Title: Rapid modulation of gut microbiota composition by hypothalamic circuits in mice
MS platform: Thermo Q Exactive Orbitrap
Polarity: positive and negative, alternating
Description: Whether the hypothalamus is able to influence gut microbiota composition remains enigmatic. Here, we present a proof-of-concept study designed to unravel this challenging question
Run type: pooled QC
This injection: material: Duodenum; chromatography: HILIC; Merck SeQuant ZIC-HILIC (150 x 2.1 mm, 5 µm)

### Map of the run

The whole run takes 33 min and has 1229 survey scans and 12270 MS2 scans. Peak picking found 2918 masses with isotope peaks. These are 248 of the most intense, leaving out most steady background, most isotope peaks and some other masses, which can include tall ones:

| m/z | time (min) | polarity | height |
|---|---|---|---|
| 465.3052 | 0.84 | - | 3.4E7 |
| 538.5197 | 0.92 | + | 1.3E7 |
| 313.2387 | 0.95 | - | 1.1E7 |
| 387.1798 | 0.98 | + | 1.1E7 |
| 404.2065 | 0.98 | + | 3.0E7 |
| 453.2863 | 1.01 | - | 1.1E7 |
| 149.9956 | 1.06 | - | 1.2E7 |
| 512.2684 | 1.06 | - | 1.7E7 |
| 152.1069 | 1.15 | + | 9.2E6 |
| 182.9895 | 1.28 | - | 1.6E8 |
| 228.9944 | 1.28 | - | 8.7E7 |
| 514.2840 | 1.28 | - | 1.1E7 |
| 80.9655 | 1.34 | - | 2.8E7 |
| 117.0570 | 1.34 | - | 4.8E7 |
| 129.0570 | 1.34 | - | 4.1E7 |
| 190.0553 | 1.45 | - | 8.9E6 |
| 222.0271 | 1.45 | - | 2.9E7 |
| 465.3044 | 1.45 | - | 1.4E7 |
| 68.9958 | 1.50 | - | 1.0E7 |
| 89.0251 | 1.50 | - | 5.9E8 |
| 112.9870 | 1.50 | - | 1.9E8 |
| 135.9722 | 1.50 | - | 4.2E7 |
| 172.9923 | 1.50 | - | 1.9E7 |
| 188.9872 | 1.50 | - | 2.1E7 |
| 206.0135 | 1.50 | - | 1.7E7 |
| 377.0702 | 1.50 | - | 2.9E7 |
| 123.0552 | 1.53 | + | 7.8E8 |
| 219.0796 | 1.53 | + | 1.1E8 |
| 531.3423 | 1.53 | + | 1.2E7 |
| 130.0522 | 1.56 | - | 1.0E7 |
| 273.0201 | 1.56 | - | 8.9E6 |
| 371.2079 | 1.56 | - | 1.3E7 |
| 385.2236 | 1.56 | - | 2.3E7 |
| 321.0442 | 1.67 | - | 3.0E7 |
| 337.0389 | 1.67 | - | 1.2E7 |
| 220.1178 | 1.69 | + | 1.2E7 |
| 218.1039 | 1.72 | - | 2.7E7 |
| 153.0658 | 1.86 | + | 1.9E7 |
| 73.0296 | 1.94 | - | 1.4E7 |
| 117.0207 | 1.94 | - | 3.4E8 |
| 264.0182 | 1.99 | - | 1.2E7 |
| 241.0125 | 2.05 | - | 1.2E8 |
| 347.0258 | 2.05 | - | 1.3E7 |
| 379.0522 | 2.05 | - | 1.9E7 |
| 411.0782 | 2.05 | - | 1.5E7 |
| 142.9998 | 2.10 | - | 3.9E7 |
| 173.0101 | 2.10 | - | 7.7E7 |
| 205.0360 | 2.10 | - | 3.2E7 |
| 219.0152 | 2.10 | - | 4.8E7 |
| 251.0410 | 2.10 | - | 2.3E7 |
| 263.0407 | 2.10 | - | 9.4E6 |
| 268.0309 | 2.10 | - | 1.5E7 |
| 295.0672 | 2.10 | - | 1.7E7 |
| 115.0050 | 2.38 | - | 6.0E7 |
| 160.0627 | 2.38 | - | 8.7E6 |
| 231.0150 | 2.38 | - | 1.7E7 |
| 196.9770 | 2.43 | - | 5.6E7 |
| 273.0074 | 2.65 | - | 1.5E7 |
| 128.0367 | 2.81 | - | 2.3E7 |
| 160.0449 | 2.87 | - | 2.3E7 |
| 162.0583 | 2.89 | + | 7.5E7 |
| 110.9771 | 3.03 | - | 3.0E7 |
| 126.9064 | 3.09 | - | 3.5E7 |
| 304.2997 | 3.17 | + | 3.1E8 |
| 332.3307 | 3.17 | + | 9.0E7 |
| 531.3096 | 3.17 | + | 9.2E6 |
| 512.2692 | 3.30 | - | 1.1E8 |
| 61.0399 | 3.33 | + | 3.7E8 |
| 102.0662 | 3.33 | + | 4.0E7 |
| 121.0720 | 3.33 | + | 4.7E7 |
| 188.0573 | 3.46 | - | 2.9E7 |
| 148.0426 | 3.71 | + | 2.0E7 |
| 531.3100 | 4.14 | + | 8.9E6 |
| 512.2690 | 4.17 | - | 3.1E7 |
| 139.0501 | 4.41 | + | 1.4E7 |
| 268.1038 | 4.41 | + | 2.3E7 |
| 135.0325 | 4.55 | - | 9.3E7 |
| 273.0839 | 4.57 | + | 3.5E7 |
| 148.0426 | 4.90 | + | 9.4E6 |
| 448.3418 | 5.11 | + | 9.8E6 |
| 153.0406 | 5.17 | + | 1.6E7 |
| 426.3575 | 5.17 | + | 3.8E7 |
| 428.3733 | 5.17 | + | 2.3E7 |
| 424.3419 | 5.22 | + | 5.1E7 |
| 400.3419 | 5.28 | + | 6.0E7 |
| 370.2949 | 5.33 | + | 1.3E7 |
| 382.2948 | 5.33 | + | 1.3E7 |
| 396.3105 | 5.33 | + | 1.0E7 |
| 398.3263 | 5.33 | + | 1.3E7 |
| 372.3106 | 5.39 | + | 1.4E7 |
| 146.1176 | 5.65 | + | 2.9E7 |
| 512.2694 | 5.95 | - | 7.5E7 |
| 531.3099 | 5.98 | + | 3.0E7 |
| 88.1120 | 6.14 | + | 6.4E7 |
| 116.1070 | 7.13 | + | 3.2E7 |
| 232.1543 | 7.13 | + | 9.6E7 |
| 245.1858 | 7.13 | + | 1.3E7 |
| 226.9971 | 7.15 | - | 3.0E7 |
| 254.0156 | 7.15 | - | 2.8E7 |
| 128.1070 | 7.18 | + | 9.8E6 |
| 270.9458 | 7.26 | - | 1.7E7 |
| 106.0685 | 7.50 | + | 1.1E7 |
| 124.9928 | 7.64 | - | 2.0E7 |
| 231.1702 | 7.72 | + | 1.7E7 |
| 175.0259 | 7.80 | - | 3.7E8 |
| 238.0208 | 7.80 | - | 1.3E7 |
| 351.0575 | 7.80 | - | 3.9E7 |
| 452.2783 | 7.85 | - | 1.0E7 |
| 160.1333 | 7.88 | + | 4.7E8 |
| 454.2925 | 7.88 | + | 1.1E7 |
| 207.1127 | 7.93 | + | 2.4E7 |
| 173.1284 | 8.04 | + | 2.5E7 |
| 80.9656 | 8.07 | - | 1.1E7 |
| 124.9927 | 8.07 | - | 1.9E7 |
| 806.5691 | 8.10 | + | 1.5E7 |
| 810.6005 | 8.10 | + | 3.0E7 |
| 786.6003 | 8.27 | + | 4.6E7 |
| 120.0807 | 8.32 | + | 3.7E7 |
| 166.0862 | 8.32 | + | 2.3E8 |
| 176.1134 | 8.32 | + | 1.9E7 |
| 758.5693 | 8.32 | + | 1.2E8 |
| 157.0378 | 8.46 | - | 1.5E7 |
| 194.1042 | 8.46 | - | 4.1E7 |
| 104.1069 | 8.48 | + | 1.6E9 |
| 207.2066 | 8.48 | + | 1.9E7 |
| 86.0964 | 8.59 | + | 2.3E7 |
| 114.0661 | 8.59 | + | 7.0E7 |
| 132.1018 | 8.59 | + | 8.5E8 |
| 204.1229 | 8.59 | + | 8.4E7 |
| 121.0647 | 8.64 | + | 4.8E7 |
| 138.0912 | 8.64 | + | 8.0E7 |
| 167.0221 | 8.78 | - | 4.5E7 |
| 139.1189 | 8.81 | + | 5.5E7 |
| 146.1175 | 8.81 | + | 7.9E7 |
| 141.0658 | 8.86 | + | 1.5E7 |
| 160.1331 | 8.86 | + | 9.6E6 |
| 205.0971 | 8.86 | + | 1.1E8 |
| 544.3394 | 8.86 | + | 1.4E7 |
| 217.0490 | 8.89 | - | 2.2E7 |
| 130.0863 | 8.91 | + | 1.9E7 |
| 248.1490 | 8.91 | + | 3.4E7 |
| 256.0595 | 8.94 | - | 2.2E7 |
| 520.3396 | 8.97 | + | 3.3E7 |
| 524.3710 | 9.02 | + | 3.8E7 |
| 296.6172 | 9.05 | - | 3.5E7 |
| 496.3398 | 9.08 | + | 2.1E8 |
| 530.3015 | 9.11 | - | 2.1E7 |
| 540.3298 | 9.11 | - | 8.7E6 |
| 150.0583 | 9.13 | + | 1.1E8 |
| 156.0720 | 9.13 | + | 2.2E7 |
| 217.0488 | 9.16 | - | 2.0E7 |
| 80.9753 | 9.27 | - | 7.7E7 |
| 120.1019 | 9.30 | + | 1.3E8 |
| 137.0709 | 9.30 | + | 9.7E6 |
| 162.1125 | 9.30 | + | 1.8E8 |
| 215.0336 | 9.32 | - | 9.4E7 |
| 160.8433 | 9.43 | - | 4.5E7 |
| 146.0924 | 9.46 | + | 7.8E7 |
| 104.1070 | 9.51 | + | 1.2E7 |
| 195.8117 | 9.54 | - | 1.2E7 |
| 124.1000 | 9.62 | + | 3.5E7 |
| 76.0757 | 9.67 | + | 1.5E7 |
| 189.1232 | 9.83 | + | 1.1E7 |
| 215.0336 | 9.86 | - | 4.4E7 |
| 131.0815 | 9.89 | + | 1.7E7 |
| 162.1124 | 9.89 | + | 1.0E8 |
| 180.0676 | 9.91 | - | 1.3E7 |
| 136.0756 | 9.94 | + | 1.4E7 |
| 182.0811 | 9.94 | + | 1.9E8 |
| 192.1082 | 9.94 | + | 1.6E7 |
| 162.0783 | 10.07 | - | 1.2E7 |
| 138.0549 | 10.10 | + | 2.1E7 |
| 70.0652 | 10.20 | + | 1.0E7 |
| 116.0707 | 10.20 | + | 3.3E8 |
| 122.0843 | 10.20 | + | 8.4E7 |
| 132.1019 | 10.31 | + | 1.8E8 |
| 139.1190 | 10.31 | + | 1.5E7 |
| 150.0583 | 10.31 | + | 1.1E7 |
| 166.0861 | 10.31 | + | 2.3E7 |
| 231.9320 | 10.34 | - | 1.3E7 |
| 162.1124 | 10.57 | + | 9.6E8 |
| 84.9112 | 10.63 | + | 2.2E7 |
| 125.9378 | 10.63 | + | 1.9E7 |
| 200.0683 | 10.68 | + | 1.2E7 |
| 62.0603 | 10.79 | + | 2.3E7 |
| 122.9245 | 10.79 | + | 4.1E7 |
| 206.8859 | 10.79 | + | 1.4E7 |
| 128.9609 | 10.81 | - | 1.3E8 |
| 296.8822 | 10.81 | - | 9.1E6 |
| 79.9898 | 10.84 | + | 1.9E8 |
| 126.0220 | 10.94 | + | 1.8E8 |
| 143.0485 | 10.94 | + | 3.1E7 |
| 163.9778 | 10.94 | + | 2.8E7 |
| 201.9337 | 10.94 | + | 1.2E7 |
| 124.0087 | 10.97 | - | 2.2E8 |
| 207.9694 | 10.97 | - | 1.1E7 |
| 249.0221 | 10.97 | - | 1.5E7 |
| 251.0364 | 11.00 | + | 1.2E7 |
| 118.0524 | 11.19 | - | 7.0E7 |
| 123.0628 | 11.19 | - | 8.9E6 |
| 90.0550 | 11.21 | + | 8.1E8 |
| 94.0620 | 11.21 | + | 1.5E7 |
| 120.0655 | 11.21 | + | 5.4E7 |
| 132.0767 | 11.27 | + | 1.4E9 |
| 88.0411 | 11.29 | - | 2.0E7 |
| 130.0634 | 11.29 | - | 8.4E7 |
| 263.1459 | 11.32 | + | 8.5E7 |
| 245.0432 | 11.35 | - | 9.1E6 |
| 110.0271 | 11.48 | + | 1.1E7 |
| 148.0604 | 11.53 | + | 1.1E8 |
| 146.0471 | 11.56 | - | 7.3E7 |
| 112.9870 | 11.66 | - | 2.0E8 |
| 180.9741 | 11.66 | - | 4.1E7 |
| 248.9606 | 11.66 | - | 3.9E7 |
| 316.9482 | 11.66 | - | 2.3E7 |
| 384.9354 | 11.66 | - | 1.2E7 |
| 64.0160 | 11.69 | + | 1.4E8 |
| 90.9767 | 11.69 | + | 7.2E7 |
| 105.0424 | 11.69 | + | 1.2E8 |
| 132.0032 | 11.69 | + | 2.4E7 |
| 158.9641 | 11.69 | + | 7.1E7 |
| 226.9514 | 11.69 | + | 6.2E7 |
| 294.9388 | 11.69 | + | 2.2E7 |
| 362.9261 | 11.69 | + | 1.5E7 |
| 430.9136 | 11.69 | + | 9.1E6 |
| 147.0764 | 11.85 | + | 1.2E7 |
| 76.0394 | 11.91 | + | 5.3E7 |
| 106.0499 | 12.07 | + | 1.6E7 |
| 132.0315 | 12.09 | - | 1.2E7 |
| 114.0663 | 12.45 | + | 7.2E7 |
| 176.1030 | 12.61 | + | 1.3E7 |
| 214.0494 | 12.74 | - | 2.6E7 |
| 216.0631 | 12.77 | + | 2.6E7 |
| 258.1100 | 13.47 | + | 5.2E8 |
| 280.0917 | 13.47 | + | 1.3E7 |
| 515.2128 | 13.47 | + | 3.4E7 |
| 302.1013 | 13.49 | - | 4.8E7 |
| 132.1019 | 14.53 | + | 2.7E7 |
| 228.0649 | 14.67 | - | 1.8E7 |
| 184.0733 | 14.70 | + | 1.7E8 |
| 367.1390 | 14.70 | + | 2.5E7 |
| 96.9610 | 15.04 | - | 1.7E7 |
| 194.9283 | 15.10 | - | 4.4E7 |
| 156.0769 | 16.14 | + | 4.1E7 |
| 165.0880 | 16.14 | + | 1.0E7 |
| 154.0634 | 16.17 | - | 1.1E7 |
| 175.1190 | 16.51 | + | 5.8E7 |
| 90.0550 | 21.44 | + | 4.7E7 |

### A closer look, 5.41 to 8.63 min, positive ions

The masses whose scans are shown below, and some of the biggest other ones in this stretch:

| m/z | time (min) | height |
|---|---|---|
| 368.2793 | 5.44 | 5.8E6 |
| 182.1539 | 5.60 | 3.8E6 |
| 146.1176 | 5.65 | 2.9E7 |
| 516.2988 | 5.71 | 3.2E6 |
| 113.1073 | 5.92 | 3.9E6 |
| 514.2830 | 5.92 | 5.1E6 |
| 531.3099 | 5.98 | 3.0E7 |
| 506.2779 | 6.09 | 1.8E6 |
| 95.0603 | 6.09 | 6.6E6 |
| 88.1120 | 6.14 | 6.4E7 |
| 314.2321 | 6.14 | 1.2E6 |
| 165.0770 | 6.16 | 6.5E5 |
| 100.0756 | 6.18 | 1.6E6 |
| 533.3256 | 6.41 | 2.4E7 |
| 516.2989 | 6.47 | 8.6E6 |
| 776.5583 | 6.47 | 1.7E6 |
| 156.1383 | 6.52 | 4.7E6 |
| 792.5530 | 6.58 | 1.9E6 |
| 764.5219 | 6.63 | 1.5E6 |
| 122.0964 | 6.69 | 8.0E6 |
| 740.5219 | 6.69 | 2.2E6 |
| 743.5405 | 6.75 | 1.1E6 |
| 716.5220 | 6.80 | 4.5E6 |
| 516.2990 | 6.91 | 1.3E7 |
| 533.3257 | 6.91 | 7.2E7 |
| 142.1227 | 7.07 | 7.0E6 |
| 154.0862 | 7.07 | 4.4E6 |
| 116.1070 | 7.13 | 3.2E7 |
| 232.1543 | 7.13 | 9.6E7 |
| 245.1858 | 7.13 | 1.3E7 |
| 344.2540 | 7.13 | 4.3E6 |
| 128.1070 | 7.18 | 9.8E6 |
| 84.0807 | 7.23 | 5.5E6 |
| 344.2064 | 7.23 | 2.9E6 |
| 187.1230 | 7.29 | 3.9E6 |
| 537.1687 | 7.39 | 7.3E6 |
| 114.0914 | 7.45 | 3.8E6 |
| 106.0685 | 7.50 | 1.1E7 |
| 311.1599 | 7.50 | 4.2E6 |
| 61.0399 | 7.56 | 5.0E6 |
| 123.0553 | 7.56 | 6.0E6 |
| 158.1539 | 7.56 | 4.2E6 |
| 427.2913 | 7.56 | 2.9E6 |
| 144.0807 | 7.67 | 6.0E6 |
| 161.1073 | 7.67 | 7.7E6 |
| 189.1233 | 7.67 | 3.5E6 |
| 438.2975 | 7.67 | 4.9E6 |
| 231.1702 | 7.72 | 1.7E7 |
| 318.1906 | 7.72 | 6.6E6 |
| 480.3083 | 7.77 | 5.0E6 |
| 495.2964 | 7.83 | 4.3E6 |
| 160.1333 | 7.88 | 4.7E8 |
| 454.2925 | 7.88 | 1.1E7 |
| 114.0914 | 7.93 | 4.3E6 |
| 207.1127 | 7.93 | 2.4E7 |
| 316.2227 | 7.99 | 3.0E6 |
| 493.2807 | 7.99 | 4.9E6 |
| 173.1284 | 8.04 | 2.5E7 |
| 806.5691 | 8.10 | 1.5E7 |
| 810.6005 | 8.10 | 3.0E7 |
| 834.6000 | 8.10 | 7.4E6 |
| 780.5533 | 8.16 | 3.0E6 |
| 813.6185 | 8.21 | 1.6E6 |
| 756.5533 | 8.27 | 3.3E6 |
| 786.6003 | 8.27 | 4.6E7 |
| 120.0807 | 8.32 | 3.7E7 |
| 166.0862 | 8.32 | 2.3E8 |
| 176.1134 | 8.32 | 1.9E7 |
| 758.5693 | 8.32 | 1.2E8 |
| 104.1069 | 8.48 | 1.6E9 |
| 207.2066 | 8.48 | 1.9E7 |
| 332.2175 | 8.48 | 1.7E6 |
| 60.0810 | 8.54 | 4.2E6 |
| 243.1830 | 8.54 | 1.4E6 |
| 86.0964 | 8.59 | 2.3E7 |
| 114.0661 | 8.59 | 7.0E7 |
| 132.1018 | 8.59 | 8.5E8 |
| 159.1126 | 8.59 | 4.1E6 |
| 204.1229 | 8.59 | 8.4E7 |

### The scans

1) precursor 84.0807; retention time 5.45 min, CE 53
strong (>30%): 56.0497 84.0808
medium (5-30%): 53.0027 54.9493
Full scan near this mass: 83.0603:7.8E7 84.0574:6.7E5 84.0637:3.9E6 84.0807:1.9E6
Neutral losses: C2H4 to 56.0497. Ion C5H10N+, likely [M+H]+ of C5H9N; structure open. The spectrum may be mixed.
Structure candidates for C5H9N [M+H]+, most likely first: Pentanenitrile, CCCCC#N (0.33); 2-Methylbutyronitrile, CCC(C)C#N (0.03); not listed (0.64)

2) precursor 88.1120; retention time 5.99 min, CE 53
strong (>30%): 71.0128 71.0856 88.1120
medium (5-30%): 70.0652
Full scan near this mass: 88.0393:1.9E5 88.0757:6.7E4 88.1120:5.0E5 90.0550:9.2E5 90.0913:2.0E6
Neutral losses: NH3 to 71.0856. Composition C5H14N+; not identified further.

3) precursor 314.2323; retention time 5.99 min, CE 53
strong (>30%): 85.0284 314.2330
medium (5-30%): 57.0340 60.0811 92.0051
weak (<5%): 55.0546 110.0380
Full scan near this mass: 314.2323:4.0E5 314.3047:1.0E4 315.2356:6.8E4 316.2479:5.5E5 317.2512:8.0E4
Tentative composition C17H32NO4+. Likely class: Fatty Acyls.

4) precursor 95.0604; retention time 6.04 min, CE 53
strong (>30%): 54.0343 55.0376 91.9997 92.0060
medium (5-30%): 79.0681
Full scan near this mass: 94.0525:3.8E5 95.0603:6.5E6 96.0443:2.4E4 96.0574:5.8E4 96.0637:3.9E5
Composition C5H7N2+; not identified further. This scan alone may not settle the call. Some main peaks are unassigned, so the spectrum may be mixed.

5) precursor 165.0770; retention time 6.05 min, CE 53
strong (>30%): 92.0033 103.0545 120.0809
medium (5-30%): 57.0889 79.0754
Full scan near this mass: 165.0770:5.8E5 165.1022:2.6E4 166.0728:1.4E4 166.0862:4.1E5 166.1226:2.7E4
Composition C7H9N4O+; not identified further. This scan alone may not settle the call. Some main peaks are unassigned, so the spectrum may be mixed.

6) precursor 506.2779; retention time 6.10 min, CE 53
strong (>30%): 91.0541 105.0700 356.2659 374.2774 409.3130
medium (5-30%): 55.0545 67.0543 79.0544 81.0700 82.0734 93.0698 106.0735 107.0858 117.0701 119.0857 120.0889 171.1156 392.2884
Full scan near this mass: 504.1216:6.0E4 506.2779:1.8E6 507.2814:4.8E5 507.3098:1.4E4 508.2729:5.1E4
By mass alone: 119.0857 C9H11+, 107.0858 C8H11+, 105.0700 C8H9+, 91.0541 C7H7+, 55.0545 C4H7+. Often a marker: 91.0541 (benzyl or tropylium); isomers are possible.

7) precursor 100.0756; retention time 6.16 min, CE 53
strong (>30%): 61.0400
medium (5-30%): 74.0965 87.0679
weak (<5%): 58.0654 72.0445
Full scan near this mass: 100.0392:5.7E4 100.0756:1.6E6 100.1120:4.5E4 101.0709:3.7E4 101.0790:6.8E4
Ion C5H10NO+, likely [M+H]+ of C5H9NO; structure open. Some main peaks are unassigned, so the spectrum may be mixed.

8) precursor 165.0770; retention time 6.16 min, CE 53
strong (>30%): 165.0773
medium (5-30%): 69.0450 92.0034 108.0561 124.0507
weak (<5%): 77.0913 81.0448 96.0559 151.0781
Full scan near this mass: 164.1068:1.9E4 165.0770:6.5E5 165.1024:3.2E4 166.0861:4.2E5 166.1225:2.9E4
Composition C7H9N4O+; not identified further.

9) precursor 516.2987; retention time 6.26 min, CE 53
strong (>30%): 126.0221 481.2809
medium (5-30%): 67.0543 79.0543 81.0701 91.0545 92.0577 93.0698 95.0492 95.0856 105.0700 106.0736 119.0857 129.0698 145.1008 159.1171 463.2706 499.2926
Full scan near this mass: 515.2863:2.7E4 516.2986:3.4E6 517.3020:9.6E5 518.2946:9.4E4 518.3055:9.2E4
Fragments: 126.0221 C2H8NO3S+, 105.0700 C8H9+, 91.0545 C7H7+. Composition C26H46NO7S+; not identified further. Likely class: Steroids and steroid derivatives.

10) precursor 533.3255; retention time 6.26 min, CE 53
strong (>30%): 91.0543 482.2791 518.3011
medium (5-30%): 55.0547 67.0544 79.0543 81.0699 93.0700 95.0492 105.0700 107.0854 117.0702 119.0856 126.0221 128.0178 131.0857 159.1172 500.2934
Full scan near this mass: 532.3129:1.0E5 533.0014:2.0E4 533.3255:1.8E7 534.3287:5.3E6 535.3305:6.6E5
Fragment formulas: 126.0221 C2H8NO3S+, 105.0700 C8H9+, 91.0543 C7H7+. Tentative composition C26H49N2O7S+.

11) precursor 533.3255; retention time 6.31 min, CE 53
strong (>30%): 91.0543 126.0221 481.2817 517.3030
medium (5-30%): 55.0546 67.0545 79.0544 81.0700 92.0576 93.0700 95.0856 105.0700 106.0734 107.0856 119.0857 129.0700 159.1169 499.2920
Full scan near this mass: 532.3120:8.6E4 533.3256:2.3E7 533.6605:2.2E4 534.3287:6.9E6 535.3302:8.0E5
Assigned product ions: 126.0221 C2H8NO3S+, 91.0543 C7H7+. Tentative composition C26H49N2O7S+.

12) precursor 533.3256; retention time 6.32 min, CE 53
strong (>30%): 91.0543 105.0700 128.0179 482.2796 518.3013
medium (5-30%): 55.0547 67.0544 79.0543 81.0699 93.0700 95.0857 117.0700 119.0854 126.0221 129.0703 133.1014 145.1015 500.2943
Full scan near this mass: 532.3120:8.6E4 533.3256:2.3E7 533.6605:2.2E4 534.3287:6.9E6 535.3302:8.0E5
Fragment formulas: 126.0221 C2H8NO3S+, 105.0700 C8H9+, 93.0700 C7H9+, 91.0543 C7H7+, 81.0699 C6H9+, 79.0543 C6H7+. Tentative composition C26H49N2O7S+.

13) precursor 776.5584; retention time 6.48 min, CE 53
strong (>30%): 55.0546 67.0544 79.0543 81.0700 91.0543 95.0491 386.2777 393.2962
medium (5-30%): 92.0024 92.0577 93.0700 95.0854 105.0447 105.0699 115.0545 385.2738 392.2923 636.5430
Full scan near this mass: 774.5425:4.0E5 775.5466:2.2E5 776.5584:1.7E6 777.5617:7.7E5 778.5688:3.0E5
Tentative composition C45H79NO7P+.

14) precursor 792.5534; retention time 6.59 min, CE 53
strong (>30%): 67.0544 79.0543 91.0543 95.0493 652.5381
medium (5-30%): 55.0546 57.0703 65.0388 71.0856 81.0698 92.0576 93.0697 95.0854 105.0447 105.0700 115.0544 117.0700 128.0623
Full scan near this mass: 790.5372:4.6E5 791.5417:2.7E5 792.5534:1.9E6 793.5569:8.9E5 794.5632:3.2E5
Tentative composition C45H79NO8P+.

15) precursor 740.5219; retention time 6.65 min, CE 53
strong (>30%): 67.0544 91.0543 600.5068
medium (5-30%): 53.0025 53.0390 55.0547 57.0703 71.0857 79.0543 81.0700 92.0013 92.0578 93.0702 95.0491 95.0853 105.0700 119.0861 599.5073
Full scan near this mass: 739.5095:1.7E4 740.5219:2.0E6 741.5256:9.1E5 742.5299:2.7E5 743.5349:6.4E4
Composition C41H75NO8P+; not identified further.

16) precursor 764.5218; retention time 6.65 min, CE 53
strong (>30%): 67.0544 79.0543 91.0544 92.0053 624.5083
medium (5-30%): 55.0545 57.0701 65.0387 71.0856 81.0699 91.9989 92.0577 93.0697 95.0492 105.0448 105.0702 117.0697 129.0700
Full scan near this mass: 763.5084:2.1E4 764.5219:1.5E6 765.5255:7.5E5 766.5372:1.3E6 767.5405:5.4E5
Fragments: 95.0492 C6H7O+, 91.0544 C7H7+, 79.0543 C6H7+, 67.0544 C5H7+, 57.0701 C4H9+, 55.0545 C4H7+. Tentative composition C43H75NO8P+.

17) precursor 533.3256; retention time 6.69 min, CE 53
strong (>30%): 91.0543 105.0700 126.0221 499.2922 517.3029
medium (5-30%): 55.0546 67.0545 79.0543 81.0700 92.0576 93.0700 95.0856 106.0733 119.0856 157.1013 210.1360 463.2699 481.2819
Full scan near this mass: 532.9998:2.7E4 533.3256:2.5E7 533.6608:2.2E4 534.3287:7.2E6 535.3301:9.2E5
Assigned product ions: 126.0221 C2H8NO3S+, 105.0700 C8H9+, 91.0543 C7H7+, 79.0543 C6H7+. Tentative composition C26H49N2O7S+.

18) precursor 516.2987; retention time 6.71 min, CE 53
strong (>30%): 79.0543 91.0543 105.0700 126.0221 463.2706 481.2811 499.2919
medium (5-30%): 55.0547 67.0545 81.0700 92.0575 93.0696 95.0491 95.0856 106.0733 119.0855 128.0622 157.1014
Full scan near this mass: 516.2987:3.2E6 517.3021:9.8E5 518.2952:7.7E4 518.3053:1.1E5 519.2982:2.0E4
Assigned ions: 126.0221 C2H8NO3S+, 119.0855 C9H11+, 105.0700 C8H9+, 91.0543 C7H7+, 79.0543 C6H7+, 55.0547 C4H7+. Composition C26H46NO7S+; not identified further. Likely class: Steroids and steroid derivatives.

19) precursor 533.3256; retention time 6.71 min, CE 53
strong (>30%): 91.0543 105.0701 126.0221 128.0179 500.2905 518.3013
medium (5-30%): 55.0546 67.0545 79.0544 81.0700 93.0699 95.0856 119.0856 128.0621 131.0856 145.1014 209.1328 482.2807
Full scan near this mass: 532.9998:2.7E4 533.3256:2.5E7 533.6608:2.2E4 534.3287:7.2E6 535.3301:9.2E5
[M+NH4]+ of C26H45NO7S; a weak lead is Taurocholic acid, CC(CCC(=O)NCCS(=O)(=O)O)C1CCC2C3C(O)CC4CC(O)CCC4(C)C3CC(O)C12C or something close to it.

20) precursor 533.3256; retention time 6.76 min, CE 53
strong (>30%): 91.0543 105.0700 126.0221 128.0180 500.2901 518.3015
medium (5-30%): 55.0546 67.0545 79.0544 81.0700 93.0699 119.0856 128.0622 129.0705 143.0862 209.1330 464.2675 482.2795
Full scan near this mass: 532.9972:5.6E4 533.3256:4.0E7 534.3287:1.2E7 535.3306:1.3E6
[M+NH4]+ of C26H45NO7S; a weak lead is Taurocholic acid, CC(CCC(=O)NCCS(=O)(=O)O)C1CCC2C3C(O)CC4CC(O)CCC4(C)C3CC(O)C12C or something close to it.

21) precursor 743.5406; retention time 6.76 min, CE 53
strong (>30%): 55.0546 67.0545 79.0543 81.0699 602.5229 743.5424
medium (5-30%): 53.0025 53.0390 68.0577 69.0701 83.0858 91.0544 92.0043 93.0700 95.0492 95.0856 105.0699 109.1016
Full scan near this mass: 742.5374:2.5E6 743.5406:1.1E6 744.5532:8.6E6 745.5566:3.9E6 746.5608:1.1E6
Neutral losses: C2H8NO4P to 602.5229. Composition C41H77NO8P+; not identified further. The selected precursor is its M+1 isotope peak.

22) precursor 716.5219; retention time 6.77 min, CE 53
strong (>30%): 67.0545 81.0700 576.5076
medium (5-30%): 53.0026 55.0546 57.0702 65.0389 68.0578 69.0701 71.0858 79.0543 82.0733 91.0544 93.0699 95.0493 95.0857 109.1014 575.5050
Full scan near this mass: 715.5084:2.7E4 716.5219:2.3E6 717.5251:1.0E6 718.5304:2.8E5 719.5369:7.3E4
Assigned ions: 95.0857 C7H11+, 81.0700 C6H9+, 67.0545 C5H7+, 57.0702 C4H9+. Tentative composition C39H75NO8P+.

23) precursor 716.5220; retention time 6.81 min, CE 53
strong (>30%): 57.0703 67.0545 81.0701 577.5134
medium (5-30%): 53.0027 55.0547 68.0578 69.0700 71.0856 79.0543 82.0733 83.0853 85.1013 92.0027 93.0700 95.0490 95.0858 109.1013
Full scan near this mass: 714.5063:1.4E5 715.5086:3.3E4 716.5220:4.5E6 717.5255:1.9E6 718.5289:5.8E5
Tentative composition C39H75NO8P+.

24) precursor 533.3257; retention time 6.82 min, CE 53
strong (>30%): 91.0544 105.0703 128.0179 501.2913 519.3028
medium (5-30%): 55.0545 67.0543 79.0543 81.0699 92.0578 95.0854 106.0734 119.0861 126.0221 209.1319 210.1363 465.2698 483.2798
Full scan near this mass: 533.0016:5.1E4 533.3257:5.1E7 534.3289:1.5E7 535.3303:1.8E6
Ion C26H49N2O7S+, likely [M+NH4]+ of C26H45NO7S; structure open. Another ion of the same compound would help confirm this.

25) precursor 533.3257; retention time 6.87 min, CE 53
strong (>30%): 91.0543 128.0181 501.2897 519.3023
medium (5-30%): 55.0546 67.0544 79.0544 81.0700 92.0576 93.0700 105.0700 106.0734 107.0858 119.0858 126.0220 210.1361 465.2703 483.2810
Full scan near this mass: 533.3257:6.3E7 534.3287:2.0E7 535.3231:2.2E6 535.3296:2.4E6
Composition C26H49N2O7S+; not identified further. Likely class: Steroids and steroid derivatives. Another ion of the same compound would help confirm this.

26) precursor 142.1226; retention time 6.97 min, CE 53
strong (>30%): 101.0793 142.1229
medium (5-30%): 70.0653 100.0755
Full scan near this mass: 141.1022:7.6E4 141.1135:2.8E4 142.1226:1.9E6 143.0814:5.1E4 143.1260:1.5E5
Neutral losses: C3H6 to 100.0755. Composition C8H16NO+; not identified further.

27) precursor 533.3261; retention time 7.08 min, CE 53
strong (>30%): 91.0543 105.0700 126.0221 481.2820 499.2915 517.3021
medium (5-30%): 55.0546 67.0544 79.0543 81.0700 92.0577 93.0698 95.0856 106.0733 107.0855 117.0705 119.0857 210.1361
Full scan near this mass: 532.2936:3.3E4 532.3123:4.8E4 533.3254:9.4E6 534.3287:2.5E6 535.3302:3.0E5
Tentative composition C26H49N2O7S+.

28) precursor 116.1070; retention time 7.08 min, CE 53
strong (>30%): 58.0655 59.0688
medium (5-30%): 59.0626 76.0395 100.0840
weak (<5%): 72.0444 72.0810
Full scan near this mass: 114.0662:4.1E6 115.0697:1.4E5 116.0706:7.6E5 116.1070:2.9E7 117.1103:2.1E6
Peaks explained: 72.0810 C4H10N+, 72.0444 C3H6NO+, 58.0655 C3H8N+. Composition C6H14NO+; not identified further. Some main peaks are unassigned, so the spectrum may be mixed.

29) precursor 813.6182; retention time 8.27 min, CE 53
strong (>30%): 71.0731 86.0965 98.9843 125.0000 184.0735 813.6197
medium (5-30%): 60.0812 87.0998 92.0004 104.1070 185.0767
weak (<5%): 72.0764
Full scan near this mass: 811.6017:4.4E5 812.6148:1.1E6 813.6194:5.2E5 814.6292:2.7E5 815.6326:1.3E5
A weak lead: PC 38:3, C46H86NO8P, [M+H]+. The selected precursor is its M+1 isotope peak.

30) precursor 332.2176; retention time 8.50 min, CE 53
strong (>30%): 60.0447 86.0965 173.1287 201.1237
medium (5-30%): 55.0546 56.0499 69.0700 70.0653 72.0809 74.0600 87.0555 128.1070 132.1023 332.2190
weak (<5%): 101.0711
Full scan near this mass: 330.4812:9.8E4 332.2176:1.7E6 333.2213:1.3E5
Assigned product ions: 201.1237 C9H17N2O3+, 173.1287 C8H17N2O2+, 86.0965 C5H12N+, 60.0447 C2H6NO+. Ion C15H30N3O5+, likely [M+H]+ of C15H29N3O5; structure open. Likely class: Carboxylic acids and derivatives.
Structure candidates for C15H29N3O5 [M+H]+, most likely first: Ser-Ile-Ile, CCC(C)C(NC(=O)C(NC(=O)C(N)CO)C(C)CC)C(=O)O (0.16); Ser-Ile-Leu, CCC(C)C(NC(=O)C(N)CO)C(=O)NC(CC(C)C)C(=O)O (0.10); Ser-Leu-Leu, CC(C)CC(NC(=O)C(CC(C)C)NC(=O)C(N)CO)C(=O)O (0.04); Ser-Leu-Ile, CCC(C)C(NC(=O)C(CC(C)C)NC(=O)C(N)CO)C(=O)O (0.04); not listed (0.66)

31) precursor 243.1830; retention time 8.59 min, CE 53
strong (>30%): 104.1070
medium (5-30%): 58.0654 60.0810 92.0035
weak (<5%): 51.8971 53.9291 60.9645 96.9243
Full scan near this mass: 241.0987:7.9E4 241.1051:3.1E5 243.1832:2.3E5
By mass alone: 104.1070 C5H14NO+, 60.0810 C3H10N+, 58.0654 C3H8N+. Often a marker: 104.1070 (choline); isomers are possible.

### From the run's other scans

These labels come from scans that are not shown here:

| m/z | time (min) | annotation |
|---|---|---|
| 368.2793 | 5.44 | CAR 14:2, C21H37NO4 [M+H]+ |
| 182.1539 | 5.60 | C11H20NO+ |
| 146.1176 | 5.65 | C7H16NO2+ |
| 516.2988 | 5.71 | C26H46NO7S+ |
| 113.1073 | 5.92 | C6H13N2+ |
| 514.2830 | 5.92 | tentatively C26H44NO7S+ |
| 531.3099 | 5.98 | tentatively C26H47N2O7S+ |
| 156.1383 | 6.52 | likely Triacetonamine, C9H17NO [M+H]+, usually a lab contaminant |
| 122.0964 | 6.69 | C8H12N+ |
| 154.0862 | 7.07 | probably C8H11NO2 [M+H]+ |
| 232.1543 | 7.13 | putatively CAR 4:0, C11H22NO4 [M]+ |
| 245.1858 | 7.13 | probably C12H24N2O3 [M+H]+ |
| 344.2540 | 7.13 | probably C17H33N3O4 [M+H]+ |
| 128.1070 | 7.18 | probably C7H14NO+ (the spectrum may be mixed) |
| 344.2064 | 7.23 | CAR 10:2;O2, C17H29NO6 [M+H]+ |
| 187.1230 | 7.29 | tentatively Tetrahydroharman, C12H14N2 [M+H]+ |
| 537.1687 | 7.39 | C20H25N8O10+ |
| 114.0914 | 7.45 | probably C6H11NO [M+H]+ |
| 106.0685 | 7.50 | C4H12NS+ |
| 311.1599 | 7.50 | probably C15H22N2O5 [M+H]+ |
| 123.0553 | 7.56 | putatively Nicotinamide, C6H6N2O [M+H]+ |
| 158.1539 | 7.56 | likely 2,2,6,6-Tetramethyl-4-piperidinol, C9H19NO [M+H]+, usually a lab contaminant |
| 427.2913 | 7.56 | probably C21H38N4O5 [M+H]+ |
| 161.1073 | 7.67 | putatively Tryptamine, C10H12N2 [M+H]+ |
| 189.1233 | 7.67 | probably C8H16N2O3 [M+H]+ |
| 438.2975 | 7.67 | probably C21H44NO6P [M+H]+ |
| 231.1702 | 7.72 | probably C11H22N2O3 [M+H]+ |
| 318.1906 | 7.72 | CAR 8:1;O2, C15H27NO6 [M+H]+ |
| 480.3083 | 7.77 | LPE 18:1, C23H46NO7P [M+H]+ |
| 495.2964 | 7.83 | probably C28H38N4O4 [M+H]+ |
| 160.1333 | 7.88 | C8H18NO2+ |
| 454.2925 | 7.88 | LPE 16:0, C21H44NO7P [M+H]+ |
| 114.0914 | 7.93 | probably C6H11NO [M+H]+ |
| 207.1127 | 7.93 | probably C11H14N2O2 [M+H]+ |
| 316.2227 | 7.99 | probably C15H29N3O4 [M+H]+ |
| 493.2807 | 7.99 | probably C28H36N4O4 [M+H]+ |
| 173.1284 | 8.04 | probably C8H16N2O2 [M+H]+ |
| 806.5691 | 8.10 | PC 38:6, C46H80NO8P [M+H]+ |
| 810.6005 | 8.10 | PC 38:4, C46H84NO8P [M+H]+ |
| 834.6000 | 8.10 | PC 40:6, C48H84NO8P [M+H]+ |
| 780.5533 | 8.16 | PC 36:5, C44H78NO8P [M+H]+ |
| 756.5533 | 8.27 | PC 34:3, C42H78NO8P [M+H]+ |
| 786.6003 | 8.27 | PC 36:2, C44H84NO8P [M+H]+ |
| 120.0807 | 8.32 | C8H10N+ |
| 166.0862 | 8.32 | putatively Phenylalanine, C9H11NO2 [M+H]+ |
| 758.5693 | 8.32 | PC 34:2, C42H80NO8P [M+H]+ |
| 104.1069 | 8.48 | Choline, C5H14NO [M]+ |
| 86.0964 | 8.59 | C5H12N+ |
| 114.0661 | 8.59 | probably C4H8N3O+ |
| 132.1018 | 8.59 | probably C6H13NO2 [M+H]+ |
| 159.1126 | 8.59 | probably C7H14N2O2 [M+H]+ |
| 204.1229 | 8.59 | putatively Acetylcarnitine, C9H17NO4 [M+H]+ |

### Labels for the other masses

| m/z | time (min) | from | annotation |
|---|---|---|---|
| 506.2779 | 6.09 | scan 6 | not assigned |
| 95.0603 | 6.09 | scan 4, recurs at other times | probably C5H7N2+ (the spectrum may be mixed) (perhaps background, or a peak's tail) |
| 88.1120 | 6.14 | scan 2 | probably C5H14N+ |
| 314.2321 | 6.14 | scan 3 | tentatively C17H32NO4+ |
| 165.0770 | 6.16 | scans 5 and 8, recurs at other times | probably C7H9N4O+ (the spectrum may be mixed) (perhaps background, or a peak's tail) |
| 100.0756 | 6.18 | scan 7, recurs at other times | probably C5H9NO [M+H]+ (the spectrum may be mixed) (perhaps background, or a peak's tail) |
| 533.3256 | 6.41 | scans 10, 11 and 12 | tentatively C26H49N2O7S+ |
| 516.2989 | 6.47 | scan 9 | C26H46NO7S+ |
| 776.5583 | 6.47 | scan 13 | tentatively C45H79NO7P+ |
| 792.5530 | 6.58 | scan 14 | tentatively C45H79NO8P+ |
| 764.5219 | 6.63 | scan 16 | tentatively C43H75NO8P+ |
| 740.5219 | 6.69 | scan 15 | C41H75NO8P+ |
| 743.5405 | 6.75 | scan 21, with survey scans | probably an isotope peak of 742.5370 |
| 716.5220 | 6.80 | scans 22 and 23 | tentatively C39H75NO8P+ |
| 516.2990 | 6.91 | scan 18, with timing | probably [M+H]+ of the molecule that gives 533.3257 (tentatively Taurocholic acid or an isomer) |
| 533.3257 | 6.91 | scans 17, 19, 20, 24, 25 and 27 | tentatively Taurocholic acid or an isomer, C26H45NO7S [M+NH4]+ |
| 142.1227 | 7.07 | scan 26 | C8H16NO+ |
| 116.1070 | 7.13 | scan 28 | probably C6H14NO+ (the spectrum may be mixed) |
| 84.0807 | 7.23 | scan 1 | probably C5H9N [M+H]+ (the spectrum may be mixed) |
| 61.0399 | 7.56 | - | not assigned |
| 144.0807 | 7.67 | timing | probably [M+H-NH3]+ of the molecule that gives 161.1073 (putatively Tryptamine) |
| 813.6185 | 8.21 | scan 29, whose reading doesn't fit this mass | not assigned |
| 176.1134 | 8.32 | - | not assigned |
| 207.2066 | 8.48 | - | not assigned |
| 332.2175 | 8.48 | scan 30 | probably C15H29N3O5 [M+H]+ |
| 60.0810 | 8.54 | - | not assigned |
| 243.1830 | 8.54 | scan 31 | not assigned |

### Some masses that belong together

- At 6.91 min, 2 masses probably come from one molecule, tentatively Taurocholic acid or an isomer (C26H45NO7S): 533.3257 [M+NH4]+ and 516.2990 [M+H]+.
- At 7.67 min, 2 masses probably come from one molecule, putatively Tryptamine (C10H12N2): 161.1073 [M+H]+ and 144.0807 [M+H-NH3]+.